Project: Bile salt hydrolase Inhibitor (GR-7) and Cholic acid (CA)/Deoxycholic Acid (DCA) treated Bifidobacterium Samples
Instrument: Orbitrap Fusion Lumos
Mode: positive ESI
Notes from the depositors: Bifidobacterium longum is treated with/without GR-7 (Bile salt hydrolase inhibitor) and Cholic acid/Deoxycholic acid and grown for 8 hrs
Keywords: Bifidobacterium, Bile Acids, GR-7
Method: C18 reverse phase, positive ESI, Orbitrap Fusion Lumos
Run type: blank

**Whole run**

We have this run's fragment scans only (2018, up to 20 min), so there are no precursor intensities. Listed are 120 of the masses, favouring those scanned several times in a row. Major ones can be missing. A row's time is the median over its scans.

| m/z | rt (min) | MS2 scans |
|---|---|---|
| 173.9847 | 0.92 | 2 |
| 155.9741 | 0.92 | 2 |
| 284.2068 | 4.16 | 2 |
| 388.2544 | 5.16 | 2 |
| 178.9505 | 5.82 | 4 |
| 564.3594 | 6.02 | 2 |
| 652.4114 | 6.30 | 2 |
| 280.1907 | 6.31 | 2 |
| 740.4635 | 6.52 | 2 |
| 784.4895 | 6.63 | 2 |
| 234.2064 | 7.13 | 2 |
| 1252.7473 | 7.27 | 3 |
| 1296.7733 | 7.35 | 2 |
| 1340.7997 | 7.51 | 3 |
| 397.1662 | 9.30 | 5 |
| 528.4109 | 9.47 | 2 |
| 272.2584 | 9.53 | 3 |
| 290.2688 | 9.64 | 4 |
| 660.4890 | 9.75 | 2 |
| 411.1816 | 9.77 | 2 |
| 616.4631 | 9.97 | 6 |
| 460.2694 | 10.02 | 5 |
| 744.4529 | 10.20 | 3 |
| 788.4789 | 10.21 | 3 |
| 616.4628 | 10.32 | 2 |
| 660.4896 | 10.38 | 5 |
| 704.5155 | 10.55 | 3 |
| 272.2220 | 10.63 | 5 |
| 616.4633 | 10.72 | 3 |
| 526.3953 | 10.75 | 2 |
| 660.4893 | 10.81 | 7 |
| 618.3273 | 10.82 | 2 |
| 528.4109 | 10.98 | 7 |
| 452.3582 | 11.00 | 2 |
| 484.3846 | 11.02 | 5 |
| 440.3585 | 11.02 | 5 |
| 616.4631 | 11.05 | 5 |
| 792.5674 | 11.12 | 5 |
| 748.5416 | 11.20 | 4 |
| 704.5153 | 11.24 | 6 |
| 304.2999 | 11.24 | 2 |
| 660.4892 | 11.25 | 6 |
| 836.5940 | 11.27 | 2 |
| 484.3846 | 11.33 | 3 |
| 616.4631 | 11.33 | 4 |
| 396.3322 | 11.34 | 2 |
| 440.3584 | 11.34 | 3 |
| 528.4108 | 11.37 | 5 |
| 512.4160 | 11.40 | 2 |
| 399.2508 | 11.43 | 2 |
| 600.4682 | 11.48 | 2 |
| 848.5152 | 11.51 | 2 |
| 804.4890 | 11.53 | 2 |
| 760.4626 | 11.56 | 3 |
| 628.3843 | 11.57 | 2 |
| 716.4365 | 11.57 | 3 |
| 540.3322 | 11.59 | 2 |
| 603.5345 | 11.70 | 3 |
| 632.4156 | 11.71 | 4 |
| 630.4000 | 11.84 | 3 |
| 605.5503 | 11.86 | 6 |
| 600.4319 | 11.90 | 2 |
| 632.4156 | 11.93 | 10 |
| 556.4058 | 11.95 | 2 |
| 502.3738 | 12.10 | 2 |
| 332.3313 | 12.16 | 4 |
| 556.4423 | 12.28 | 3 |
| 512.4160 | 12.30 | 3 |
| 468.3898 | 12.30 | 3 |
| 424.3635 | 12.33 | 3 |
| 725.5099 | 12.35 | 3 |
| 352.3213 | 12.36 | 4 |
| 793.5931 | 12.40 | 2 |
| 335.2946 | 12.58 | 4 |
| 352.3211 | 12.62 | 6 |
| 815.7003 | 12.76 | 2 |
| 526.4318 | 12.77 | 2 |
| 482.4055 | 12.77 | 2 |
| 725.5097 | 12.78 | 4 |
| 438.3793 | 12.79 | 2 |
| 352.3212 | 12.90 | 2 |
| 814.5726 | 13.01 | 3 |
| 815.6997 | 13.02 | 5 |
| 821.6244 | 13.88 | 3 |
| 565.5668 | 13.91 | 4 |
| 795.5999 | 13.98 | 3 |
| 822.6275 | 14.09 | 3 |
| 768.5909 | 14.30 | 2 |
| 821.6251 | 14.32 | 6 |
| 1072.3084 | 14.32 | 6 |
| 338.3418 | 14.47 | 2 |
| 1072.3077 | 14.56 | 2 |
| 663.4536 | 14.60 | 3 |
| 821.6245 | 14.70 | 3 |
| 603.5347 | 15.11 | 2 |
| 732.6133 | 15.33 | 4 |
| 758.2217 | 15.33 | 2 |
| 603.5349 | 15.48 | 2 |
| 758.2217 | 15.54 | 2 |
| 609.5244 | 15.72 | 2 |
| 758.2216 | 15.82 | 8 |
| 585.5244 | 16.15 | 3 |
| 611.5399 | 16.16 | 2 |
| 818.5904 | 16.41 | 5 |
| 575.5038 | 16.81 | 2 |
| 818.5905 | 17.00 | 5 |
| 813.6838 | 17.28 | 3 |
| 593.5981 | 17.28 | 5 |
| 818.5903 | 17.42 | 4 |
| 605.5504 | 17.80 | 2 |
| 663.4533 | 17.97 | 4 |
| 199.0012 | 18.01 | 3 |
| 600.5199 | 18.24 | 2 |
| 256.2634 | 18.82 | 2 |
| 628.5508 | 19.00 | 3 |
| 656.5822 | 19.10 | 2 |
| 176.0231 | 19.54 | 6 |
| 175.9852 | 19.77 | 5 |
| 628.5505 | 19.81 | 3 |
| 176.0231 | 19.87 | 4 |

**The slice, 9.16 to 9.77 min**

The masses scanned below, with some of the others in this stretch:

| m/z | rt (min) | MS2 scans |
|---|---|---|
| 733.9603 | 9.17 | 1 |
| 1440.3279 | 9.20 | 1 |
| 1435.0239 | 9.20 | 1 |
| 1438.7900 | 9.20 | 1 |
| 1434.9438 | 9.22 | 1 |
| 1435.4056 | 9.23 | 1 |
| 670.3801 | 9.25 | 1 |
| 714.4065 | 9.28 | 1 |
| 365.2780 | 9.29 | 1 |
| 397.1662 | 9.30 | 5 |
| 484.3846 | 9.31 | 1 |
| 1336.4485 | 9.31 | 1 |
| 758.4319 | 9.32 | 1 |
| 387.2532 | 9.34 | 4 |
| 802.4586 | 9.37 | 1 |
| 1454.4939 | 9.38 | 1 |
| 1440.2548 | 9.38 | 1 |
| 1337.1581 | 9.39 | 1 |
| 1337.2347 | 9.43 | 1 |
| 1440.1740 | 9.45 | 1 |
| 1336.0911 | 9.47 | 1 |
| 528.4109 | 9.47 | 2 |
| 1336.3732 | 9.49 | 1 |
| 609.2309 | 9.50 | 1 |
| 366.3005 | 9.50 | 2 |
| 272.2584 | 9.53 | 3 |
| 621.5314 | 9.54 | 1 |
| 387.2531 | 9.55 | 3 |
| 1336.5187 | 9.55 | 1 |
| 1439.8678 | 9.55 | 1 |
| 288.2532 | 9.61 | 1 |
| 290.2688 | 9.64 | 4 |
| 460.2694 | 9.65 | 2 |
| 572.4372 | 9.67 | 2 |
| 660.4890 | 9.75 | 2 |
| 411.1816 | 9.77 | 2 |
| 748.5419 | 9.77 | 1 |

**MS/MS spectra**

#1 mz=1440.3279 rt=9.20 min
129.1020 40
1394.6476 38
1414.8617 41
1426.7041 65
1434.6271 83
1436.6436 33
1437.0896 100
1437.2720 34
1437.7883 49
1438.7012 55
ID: Fragments with one fitting formula: 129.1020 C6H13N2O+.

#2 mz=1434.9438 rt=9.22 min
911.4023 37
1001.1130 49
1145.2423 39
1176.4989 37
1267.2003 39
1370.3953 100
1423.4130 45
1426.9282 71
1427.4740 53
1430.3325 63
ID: No confident match or formula.

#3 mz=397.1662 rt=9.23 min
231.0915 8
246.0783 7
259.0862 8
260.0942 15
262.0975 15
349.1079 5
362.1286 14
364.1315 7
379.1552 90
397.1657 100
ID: Ion C24H21N4O2+, likely [M+H]+ of C24H20N4O2; structure open. Estimated probability 0.88.
Assigned peaks:
- m/z 231.0915 C16H11N2+ loss of C8H10N2O2
- m/z 259.0862 C17H11N2O+ loss of C7H10N2O
- m/z 260.0942 C17H12N2O+•
- m/z 262.0975 C16H12N3O+ loss of C8H9NO
- m/z 349.1079 C22H13N4O+
- m/z 362.1286 C24H16N3O+ loss of H2O + NH3
- m/z 379.1552 C24H19N4O+ loss of H2O
- m/z 397.1657 C24H21N4O2+ precursor

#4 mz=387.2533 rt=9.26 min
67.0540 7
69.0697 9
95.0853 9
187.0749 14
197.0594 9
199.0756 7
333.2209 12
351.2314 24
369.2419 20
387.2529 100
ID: Ion formula C24H35O4+; adduct and structure open. Estimated probability 0.97.
Assigned peaks:
- m/z 67.0540 C5H7+
- m/z 69.0697 C5H9+
- m/z 95.0853 C7H11+
- m/z 187.0749 C12H11O2+
- m/z 197.0594 C13H9O2+
- m/z 199.0756 C13H11O2+ loss of C11H24O2
- m/z 333.2209 C24H29O+ loss of 3 H2O
- m/z 351.2314 C24H31O2+ loss of 2 H2O
- m/z 369.2419 C24H33O3+ loss of H2O
- m/z 387.2529 C24H35O4+ precursor

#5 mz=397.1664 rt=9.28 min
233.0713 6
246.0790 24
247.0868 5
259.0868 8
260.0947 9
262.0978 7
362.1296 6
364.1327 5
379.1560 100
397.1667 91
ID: Ion C24H21N4O2+, likely [M+H]+ of C24H20N4O2; structure open. Estimated probability 0.88.
Assigned peaks:
- m/z 233.0713 C15H9N2O+ loss of C9H12N2O
- m/z 246.0790 C16H10N2O+•
- m/z 247.0868 C16H11N2O+ loss of C8H10N2O
- m/z 259.0868 C17H11N2O+ loss of C7H10N2O
- m/z 262.0978 C16H12N3O+ loss of C8H9NO
- m/z 379.1560 C24H19N4O+ loss of H2O
- m/z 397.1667 C24H21N4O2+ precursor

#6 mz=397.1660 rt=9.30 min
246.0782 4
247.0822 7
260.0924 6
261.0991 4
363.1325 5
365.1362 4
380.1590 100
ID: Ion formula C24H21N4O2+; adduct and structure open. A better scan would help confirm this. Much of the strong signal is not assigned to this ion.

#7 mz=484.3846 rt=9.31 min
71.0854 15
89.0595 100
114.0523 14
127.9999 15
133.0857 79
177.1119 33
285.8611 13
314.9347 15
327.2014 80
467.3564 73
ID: Ion formula probably C24H54NO8+. The call may need more than this one scan. Estimated probability 0.78.
Possible structures for C24H50O8 [M+NH4]+ (probability):
- CCCCCCCCCCC(O)COCCOCCOCCOCCOCCOCCO: 0.35
- OCCCCCCCCCCCCOCCOCCOCCOCCOCCOCCO: 0.03
- none of these: 0.62
Assigned peaks:
- m/z 71.0854 C5H11+
- m/z 89.0595 C4H9O2+
- m/z 133.0857 C6H13O3+
- m/z 177.1119 C8H17O4+
- m/z 327.2014 C14H31O8+ loss of C10H23N
- m/z 467.3564 C24H51O8+ loss of NH3

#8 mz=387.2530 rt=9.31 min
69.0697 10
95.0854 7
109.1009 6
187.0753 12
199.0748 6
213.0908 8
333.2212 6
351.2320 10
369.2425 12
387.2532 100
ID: Ion formula C24H35O4+; adduct and structure open. Estimated probability 1.00.
Assigned peaks:
- m/z 69.0697 C5H9+
- m/z 95.0854 C7H11+
- m/z 109.1009 C8H13+
- m/z 187.0753 C12H11O2+
- m/z 199.0748 C13H11O2+ loss of C11H24O2
- m/z 213.0908 C14H13O2+ loss of C10H22O2
- m/z 333.2212 C24H29O+ loss of 3 H2O
- m/z 351.2320 C24H31O2+ loss of 2 H2O
- m/z 369.2425 C24H33O3+ loss of H2O
- m/z 387.2532 C24H35O4+ precursor

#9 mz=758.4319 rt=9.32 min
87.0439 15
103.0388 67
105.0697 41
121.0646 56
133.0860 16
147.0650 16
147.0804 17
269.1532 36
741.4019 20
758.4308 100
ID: Ion formula probably C38H64NO14+. Estimated probability 0.59.
Possible structures for C38H60O14 [M+NH4]+ (probability):
- CCCCCCCC(=O)OC1C(=CC(=O)OC)CC2CC(CO)OC(=O)CC(O)CC3CC(O)CC(CC4CCOC(C=CC(C)(C)C1(O)O2)O4)O3: 0.14
- none of these: 0.86
Assigned peaks:
- m/z 87.0439 C4H7O2+
- m/z 103.0388 C4H7O3+
- m/z 105.0697 C8H9+
- m/z 121.0646 C8H9O+
- m/z 133.0860 C6H13O3+
- m/z 147.0650 C6H11O4+
- m/z 147.0804 C10H11O+
- m/z 269.1532 C18H21O2+
- m/z 758.4308 C38H64NO14+ precursor

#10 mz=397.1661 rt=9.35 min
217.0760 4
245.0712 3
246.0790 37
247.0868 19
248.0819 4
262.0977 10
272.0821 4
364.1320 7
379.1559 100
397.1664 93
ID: Ion C24H21N4O2+, likely [M+H]+ of C24H20N4O2; structure open. Estimated probability 0.89.
Assigned peaks:
- m/z 246.0790 C16H10N2O+•
- m/z 247.0868 C16H11N2O+ loss of C8H10N2O
- m/z 262.0977 C16H12N3O+ loss of C8H9NO
- m/z 379.1559 C24H19N4O+ loss of H2O
- m/z 397.1664 C24H21N4O2+ precursor

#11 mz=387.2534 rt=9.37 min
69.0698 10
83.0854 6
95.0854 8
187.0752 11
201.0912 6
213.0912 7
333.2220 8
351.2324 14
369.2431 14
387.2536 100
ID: Ion formula C24H35O4+; adduct and structure open. Estimated probability 1.00.
Assigned peaks:
- m/z 69.0698 C5H9+
- m/z 83.0854 C6H11+
- m/z 95.0854 C7H11+
- m/z 187.0752 C12H11O2+
- m/z 201.0912 C13H13O2+ loss of C11H22O2
- m/z 213.0912 C14H13O2+ loss of C10H22O2
- m/z 333.2220 C24H29O+ loss of 3 H2O
- m/z 351.2324 C24H31O2+ loss of 2 H2O
- m/z 369.2431 C24H33O3+ loss of H2O
- m/z 387.2536 C24H35O4+ precursor

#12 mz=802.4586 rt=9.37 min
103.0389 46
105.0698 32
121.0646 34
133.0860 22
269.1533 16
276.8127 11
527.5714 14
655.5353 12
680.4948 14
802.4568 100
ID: Fragments with one fitting formula: 133.0860 C6H13O3+, 121.0646 C8H9O+, 105.0698 C8H9+, 103.0389 C4H7O3+. Commonly read as 133.0860 (polyethylene glycol unit), though other structures fit.

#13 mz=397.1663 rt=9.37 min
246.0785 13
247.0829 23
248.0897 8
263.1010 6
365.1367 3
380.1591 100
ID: Ion formula C24H21N4O2+; adduct and structure open. A better scan would help confirm this. Much of the strong signal is not assigned to this ion.

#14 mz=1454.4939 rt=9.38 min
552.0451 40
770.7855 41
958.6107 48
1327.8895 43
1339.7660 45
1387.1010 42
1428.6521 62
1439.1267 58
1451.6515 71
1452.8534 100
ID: No confident match or formula.

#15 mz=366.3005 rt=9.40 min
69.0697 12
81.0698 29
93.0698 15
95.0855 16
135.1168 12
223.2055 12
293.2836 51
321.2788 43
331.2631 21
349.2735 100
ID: Ion formula C22H40NO3+; adduct and structure open. Estimated probability 0.99.
Possible structures for C22H36O3 [M+NH4]+ (probability):
- Anacardic acid, CCCCCCCCCCCCCCCc1cccc(O)c1C(=O)O: 0.18
- none of these: 0.82
Assigned peaks:
- m/z 69.0697 C5H9+
- m/z 81.0698 C6H9+
- m/z 93.0698 C7H9+
- m/z 95.0855 C7H11+
- m/z 135.1168 C10H15+
- m/z 223.2055 C15H27O+ loss of C7H13NO2
- m/z 293.2836 C20H37O+ loss of C2H3NO2
- m/z 321.2788 C21H37O2+ loss of CH3NO
- m/z 331.2631 C22H35O2+ loss of H2O + NH3
- m/z 349.2735 C22H37O3+ loss of NH3

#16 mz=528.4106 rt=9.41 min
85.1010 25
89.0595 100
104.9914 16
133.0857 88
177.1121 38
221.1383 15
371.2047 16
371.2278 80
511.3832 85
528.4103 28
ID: [M+NH4]+ of C26H54O9; a weak lead is CCCCCCCCCCOCCOCCOCCOCCOCCOCCOCCOCCO or something close to it. Estimated probability 0.52.
Possible structures for C26H54O9 [M+NH4]+ (probability):
- CCCCCCCCCCOCCOCCOCCOCCOCCOCCOCCOCCO: 0.36
- CC(C)CCCCCCCOCCOCCOCCOCCOCCOCCOCCOCCO: 0.04
- none of these: 0.60
Assigned peaks:
- m/z 85.1010 C6H13+
- m/z 89.0595 C4H9O2+
- m/z 133.0857 C6H13O3+
- m/z 177.1121 C8H17O4+
- m/z 221.1383 C10H21O5+
- m/z 371.2278 C16H35O9+ loss of C10H23N
- m/z 511.3832 C26H55O9+ loss of NH3
- m/z 528.4103 C26H58NO9+ precursor

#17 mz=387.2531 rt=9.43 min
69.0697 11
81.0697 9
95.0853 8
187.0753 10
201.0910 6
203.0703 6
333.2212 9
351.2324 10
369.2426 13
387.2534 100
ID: Ion formula C24H35O4+; adduct and structure open. Estimated probability 1.00.
Assigned peaks:
- m/z 69.0697 C5H9+
- m/z 81.0697 C6H9+
- m/z 95.0853 C7H11+
- m/z 187.0753 C12H11O2+
- m/z 201.0910 C13H13O2+ loss of C11H22O2
- m/z 203.0703 C12H11O3+ loss of C12H24O
- m/z 333.2212 C24H29O+ loss of 3 H2O
- m/z 351.2324 C24H31O2+ loss of 2 H2O
- m/z 369.2426 C24H33O3+ loss of H2O
- m/z 387.2534 C24H35O4+ precursor

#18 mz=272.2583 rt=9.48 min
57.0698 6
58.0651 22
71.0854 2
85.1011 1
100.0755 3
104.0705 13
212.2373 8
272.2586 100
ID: Likely 2-(Dodecyldimethylammonio)acetate, CCCCCCCCCCCC[N+](C)(C)CC(=O)[O-] or a close isomer (C16H33NO2, [M+H]+). Estimated probability 0.81.
Assigned peaks:
- m/z 57.0698 C4H9+
- m/z 58.0651 C3H8N+
- m/z 71.0854 C5H11+
- m/z 85.1011 C6H13+ loss of C10H21NO2
- m/z 100.0755 C5H10NO+ loss of C11H24O
- m/z 104.0705 C4H10NO2+ loss of C12H24
- m/z 212.2373 C14H30N+ loss of C2H4O2
- m/z 272.2586 C16H34NO2+ precursor

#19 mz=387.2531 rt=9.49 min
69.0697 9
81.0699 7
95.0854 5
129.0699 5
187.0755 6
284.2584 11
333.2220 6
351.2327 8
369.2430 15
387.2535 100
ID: Ion formula C24H35O4+; adduct and structure open. Estimated probability 0.92.
Assigned peaks:
- m/z 69.0697 C5H9+
- m/z 81.0699 C6H9+
- m/z 95.0854 C7H11+
- m/z 129.0699 C10H9+
- m/z 187.0755 C12H11O2+
- m/z 333.2220 C24H29O+ loss of 3 H2O
- m/z 351.2327 C24H31O2+ loss of 2 H2O
- m/z 369.2430 C24H33O3+ loss of H2O
- m/z 387.2535 C24H35O4+ precursor

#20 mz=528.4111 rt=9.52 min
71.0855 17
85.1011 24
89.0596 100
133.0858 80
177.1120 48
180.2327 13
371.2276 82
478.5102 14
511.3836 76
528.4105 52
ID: [M+NH4]+ of C26H54O9; a weak lead is CCCCCCCCCCOCCOCCOCCOCCOCCOCCOCCOCCO or something close to it. Estimated probability 0.52.
Possible structures for C26H54O9 [M+NH4]+ (probability):
- CCCCCCCCCCOCCOCCOCCOCCOCCOCCOCCOCCO: 0.35
- CC(C)CCCCCCCOCCOCCOCCOCCOCCOCCOCCOCCO: 0.04
- none of these: 0.61
Assigned peaks:
- m/z 71.0855 C5H11+
- m/z 85.1011 C6H13+
- m/z 89.0596 C4H9O2+
- m/z 133.0858 C6H13O3+
- m/z 177.1120 C8H17O4+
- m/z 371.2276 C16H35O9+ loss of C10H23N
- m/z 511.3836 C26H55O9+ loss of NH3
- m/z 528.4105 C26H58NO9+ precursor

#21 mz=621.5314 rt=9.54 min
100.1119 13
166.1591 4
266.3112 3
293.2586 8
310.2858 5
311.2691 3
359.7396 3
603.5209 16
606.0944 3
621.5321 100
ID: Formula candidates: C36H69N4O4+ 0.32. Neutral losses: H2O to 603.5209. Fragments with one fitting formula: 166.1591 C11H20N+, 100.1119 C6H14N+.

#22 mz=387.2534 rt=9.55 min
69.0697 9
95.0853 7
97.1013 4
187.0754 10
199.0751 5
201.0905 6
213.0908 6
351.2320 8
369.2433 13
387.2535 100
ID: Ion formula C24H35O4+; adduct and structure open. Estimated probability 1.00.
Possible structures for C24H34O4 [M+H]+ (probability):
- Bufalin, CC12CCC(O)CC1CCC1C2CCC2(C)C(c3ccc(=O)oc3)CCC12O: 0.14
- none of these: 0.86
Assigned peaks:
- m/z 69.0697 C5H9+
- m/z 95.0853 C7H11+
- m/z 97.1013 C7H13+
- m/z 187.0754 C12H11O2+
- m/z 199.0751 C13H11O2+ loss of C11H24O2
- m/z 201.0905 C13H13O2+ loss of C11H22O2
- m/z 213.0908 C14H13O2+ loss of C10H22O2
- m/z 351.2320 C24H31O2+ loss of 2 H2O
- m/z 369.2433 C24H33O3+ loss of H2O
- m/z 387.2535 C24H35O4+ precursor

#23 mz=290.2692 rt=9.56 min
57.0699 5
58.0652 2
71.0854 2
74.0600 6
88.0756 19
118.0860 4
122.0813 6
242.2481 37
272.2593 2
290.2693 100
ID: Ion C16H36NO3+, likely [M+H]+ of C16H35NO3; structure open. Estimated probability 0.88.
Possible structures for C16H35NO3 [M+H]+ (probability):
- N,N-bis(2-hydroxyethyl)dodecan-1-amine oxide, CCCCCCCCCCCC[N+]([O-])(CCO)CCO: 0.49
- none of these: 0.51
Assigned peaks:
- m/z 57.0699 C4H9+
- m/z 58.0652 C3H8N+
- m/z 71.0854 C5H11+
- m/z 74.0600 C3H8NO+
- m/z 88.0756 C4H10NO+
- m/z 118.0860 C5H12NO2+ loss of C11H24O
- m/z 122.0813 C4H12NO3+ loss of C12H24
- m/z 242.2481 C15H32NO+ loss of CH4O2
- m/z 290.2693 C16H36NO3+ precursor

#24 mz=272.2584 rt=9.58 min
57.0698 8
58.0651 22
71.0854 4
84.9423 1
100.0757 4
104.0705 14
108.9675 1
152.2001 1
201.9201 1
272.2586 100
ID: Likely 2-(Dodecyldimethylammonio)acetate, CCCCCCCCCCCC[N+](C)(C)CC(=O)[O-] or a close isomer (C16H33NO2, [M+H]+). Estimated probability 0.81.
Assigned peaks:
- m/z 57.0698 C4H9+
- m/z 58.0651 C3H8N+
- m/z 71.0854 C5H11+
- m/z 100.0757 C5H10NO+ loss of C11H24O
- m/z 104.0705 C4H10NO2+ loss of C12H24
- m/z 272.2586 C16H34NO2+ precursor

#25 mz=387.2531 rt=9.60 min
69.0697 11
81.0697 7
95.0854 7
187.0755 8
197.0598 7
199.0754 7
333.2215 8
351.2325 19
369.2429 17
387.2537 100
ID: Ion formula C24H35O4+; adduct and structure open. Estimated probability 1.00.
Assigned peaks:
- m/z 69.0697 C5H9+
- m/z 81.0697 C6H9+
- m/z 95.0854 C7H11+
- m/z 187.0755 C12H11O2+
- m/z 197.0598 C13H9O2+
- m/z 199.0754 C13H11O2+ loss of C11H24O2
- m/z 333.2215 C24H29O+ loss of 3 H2O
- m/z 351.2325 C24H31O2+ loss of 2 H2O
- m/z 369.2429 C24H33O3+ loss of H2O
- m/z 387.2537 C24H35O4+ precursor

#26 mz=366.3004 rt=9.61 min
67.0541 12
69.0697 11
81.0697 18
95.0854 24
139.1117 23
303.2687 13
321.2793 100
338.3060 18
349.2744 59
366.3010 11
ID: Ion C22H40NO3+, likely [M+H]+ of C22H39NO3; structure open. Estimated probability 0.84.
Assigned peaks:
- m/z 67.0541 C5H7+
- m/z 69.0697 C5H9+
- m/z 81.0697 C6H9+
- m/z 95.0854 C7H11+
- m/z 139.1117 C9H15O+
- m/z 303.2687 C21H35O+ loss of CH5NO2
- m/z 321.2793 C21H37O2+ loss of CH3NO
- m/z 338.3060 C21H40NO2+ loss of CO
- m/z 349.2744 C22H37O3+ loss of NH3
- m/z 366.3010 C22H40NO3+ precursor

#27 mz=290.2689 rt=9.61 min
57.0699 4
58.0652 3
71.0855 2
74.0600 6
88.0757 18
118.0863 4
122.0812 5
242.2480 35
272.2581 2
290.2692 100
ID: Ion formula C16H36NO3+; adduct and structure open. Estimated probability 0.99. Class: Organonitrogen compounds.
Assigned peaks:
- m/z 57.0699 C4H9+
- m/z 58.0652 C3H8N+
- m/z 71.0855 C5H11+
- m/z 74.0600 C3H8NO+
- m/z 88.0757 C4H10NO+
- m/z 118.0863 C5H12NO2+ loss of C11H24O
- m/z 122.0812 C4H12NO3+ loss of C12H24
- m/z 242.2480 C15H32NO+ loss of CH4O2
- m/z 272.2581 C16H34NO2+ loss of H2O
- m/z 290.2692 C16H36NO3+ precursor

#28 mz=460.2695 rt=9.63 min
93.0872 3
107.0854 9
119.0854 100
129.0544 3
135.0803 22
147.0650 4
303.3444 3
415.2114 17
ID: Formula candidates: C26H38NO6+ 0.82. Under C26H38NO6+: peaks explained: 415.2114 C24H31O6+, 147.0650 C6H11O4+, 135.0803 C9H11O+, 119.0854 C9H11+, 107.0854 C8H11+. Neutral losses: C2H7N to 415.2114.

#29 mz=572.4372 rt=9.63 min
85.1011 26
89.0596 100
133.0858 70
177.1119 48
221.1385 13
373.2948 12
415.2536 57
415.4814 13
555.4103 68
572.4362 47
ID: [M+NH4]+ of C28H58O10; a weak lead is CCCCCCCCCCOCCOCCOCCOCCOCCOCCOCCOCCOCCO or something close to it. Estimated probability 0.54.
Assigned peaks:
- m/z 85.1011 C6H13+
- m/z 89.0596 C4H9O2+
- m/z 133.0858 C6H13O3+
- m/z 177.1119 C8H17O4+
- m/z 221.1385 C10H21O5+
- m/z 415.2536 C18H39O10+ loss of C10H23N
- m/z 555.4103 C28H59O10+ loss of NH3
- m/z 572.4362 C28H62NO10+ precursor

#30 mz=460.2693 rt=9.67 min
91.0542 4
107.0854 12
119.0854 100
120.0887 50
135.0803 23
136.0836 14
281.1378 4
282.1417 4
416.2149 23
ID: Fragments with one fitting formula: 135.0803 C9H11O+, 119.0854 C9H11+, 107.0854 C8H11+.

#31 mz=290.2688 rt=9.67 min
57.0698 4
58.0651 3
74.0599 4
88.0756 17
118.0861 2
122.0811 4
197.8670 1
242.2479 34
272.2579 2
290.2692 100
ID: Ion formula C16H36NO3+; adduct and structure open. Estimated probability 0.99.
Assigned peaks:
- m/z 57.0698 C4H9+
- m/z 58.0651 C3H8N+
- m/z 74.0599 C3H8NO+
- m/z 88.0756 C4H10NO+
- m/z 118.0861 C5H12NO2+ loss of C11H24O
- m/z 122.0811 C4H12NO3+ loss of C12H24
- m/z 242.2479 C15H32NO+ loss of CH4O2
- m/z 272.2579 C16H34NO2+ loss of H2O
- m/z 290.2692 C16H36NO3+ precursor

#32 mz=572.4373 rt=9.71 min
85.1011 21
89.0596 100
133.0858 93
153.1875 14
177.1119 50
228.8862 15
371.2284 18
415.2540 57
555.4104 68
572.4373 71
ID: [M+NH4]+ of C28H58O10; a weak lead is CCCCCCCCCCOCCOCCOCCOCCOCCOCCOCCOCCOCCO or something close to it. Estimated probability 0.53. Class: Organooxygen compounds.
Assigned peaks:
- m/z 85.1011 C6H13+
- m/z 89.0596 C4H9O2+
- m/z 133.0858 C6H13O3+
- m/z 177.1119 C8H17O4+
- m/z 371.2284 C16H35O9+
- m/z 415.2540 C18H39O10+ loss of C10H23N
- m/z 555.4104 C28H59O10+ loss of NH3
- m/z 572.4373 C28H62NO10+ precursor

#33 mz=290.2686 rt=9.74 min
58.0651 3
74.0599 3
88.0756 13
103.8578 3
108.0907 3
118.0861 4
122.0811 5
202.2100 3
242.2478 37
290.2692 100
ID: Ion C16H36NO3+, likely [M+H]+ of C16H35NO3; structure open. Estimated probability 0.86.
Possible structures for C16H35NO3 [M+H]+ (probability):
- N,N-bis(2-hydroxyethyl)dodecan-1-amine oxide, CCCCCCCCCCCC[N+]([O-])(CCO)CCO: 0.49
- none of these: 0.51
Assigned peaks:
- m/z 58.0651 C3H8N+
- m/z 74.0599 C3H8NO+
- m/z 88.0756 C4H10NO+
- m/z 118.0861 C5H12NO2+ loss of C11H24O
- m/z 122.0811 C4H12NO3+ loss of C12H24
- m/z 242.2478 C15H32NO+ loss of CH4O2
- m/z 290.2692 C16H36NO3+ precursor

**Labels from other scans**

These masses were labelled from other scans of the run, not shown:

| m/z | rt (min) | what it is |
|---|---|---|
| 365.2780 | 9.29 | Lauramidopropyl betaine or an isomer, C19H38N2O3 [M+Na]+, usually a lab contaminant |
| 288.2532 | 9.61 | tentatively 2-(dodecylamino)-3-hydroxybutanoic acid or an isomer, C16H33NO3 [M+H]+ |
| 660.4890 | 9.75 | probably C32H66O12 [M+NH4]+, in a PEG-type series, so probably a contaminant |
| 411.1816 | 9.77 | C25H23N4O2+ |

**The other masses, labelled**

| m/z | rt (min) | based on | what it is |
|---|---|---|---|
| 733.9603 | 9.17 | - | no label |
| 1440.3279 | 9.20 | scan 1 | no label |
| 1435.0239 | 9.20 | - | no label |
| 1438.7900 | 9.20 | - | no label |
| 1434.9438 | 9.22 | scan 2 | no label |
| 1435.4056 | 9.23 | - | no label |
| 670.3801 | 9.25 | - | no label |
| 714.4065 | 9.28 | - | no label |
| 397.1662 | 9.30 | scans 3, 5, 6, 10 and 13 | probably C24H20N4O2 [M+H]+ |
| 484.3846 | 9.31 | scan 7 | tentatively C24H54NO8+ |
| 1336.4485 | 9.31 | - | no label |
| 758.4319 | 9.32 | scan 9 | tentatively C38H64NO14+ |
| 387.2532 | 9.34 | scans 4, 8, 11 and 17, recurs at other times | C24H35O4+ (perhaps background, or a peak's tail) |
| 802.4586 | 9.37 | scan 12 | no label |
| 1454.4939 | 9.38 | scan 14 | no label |
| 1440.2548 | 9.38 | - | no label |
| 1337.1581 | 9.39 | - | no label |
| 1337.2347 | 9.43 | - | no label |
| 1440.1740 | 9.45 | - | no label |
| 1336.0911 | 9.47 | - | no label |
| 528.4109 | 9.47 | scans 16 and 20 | tentatively CCCCCCCCCCOCCOCCOCCOCCOCCOCCOCCOCCO or an isomer, C26H54O9 [M+NH4]+, usually a lab contaminant |
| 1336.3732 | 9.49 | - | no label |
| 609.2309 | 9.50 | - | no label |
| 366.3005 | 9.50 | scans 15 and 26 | probably C22H39NO3 [M+H]+ |
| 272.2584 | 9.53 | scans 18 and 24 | likely 2-(Dodecyldimethylammonio)acetate or an isomer, C16H33NO2 [M+H]+, usually a lab contaminant |
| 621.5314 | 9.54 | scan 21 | no label |
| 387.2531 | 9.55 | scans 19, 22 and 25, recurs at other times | C24H35O4+ (perhaps background, or a peak's tail) |
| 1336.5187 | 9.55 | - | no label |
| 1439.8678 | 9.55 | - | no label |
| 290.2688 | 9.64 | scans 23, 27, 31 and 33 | probably C16H35NO3 [M+H]+ |
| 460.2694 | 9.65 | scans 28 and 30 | no label |
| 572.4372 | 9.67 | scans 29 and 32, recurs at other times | tentatively CCCCCCCCCCOCCOCCOCCOCCOCCOCCOCCOCCOCCO or an isomer, C28H58O10 [M+NH4]+, usually a lab contaminant (perhaps background, or a peak's tail) |
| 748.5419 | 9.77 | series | probably a PEG-type polymer or detergent, in a series with steps of C2H4O |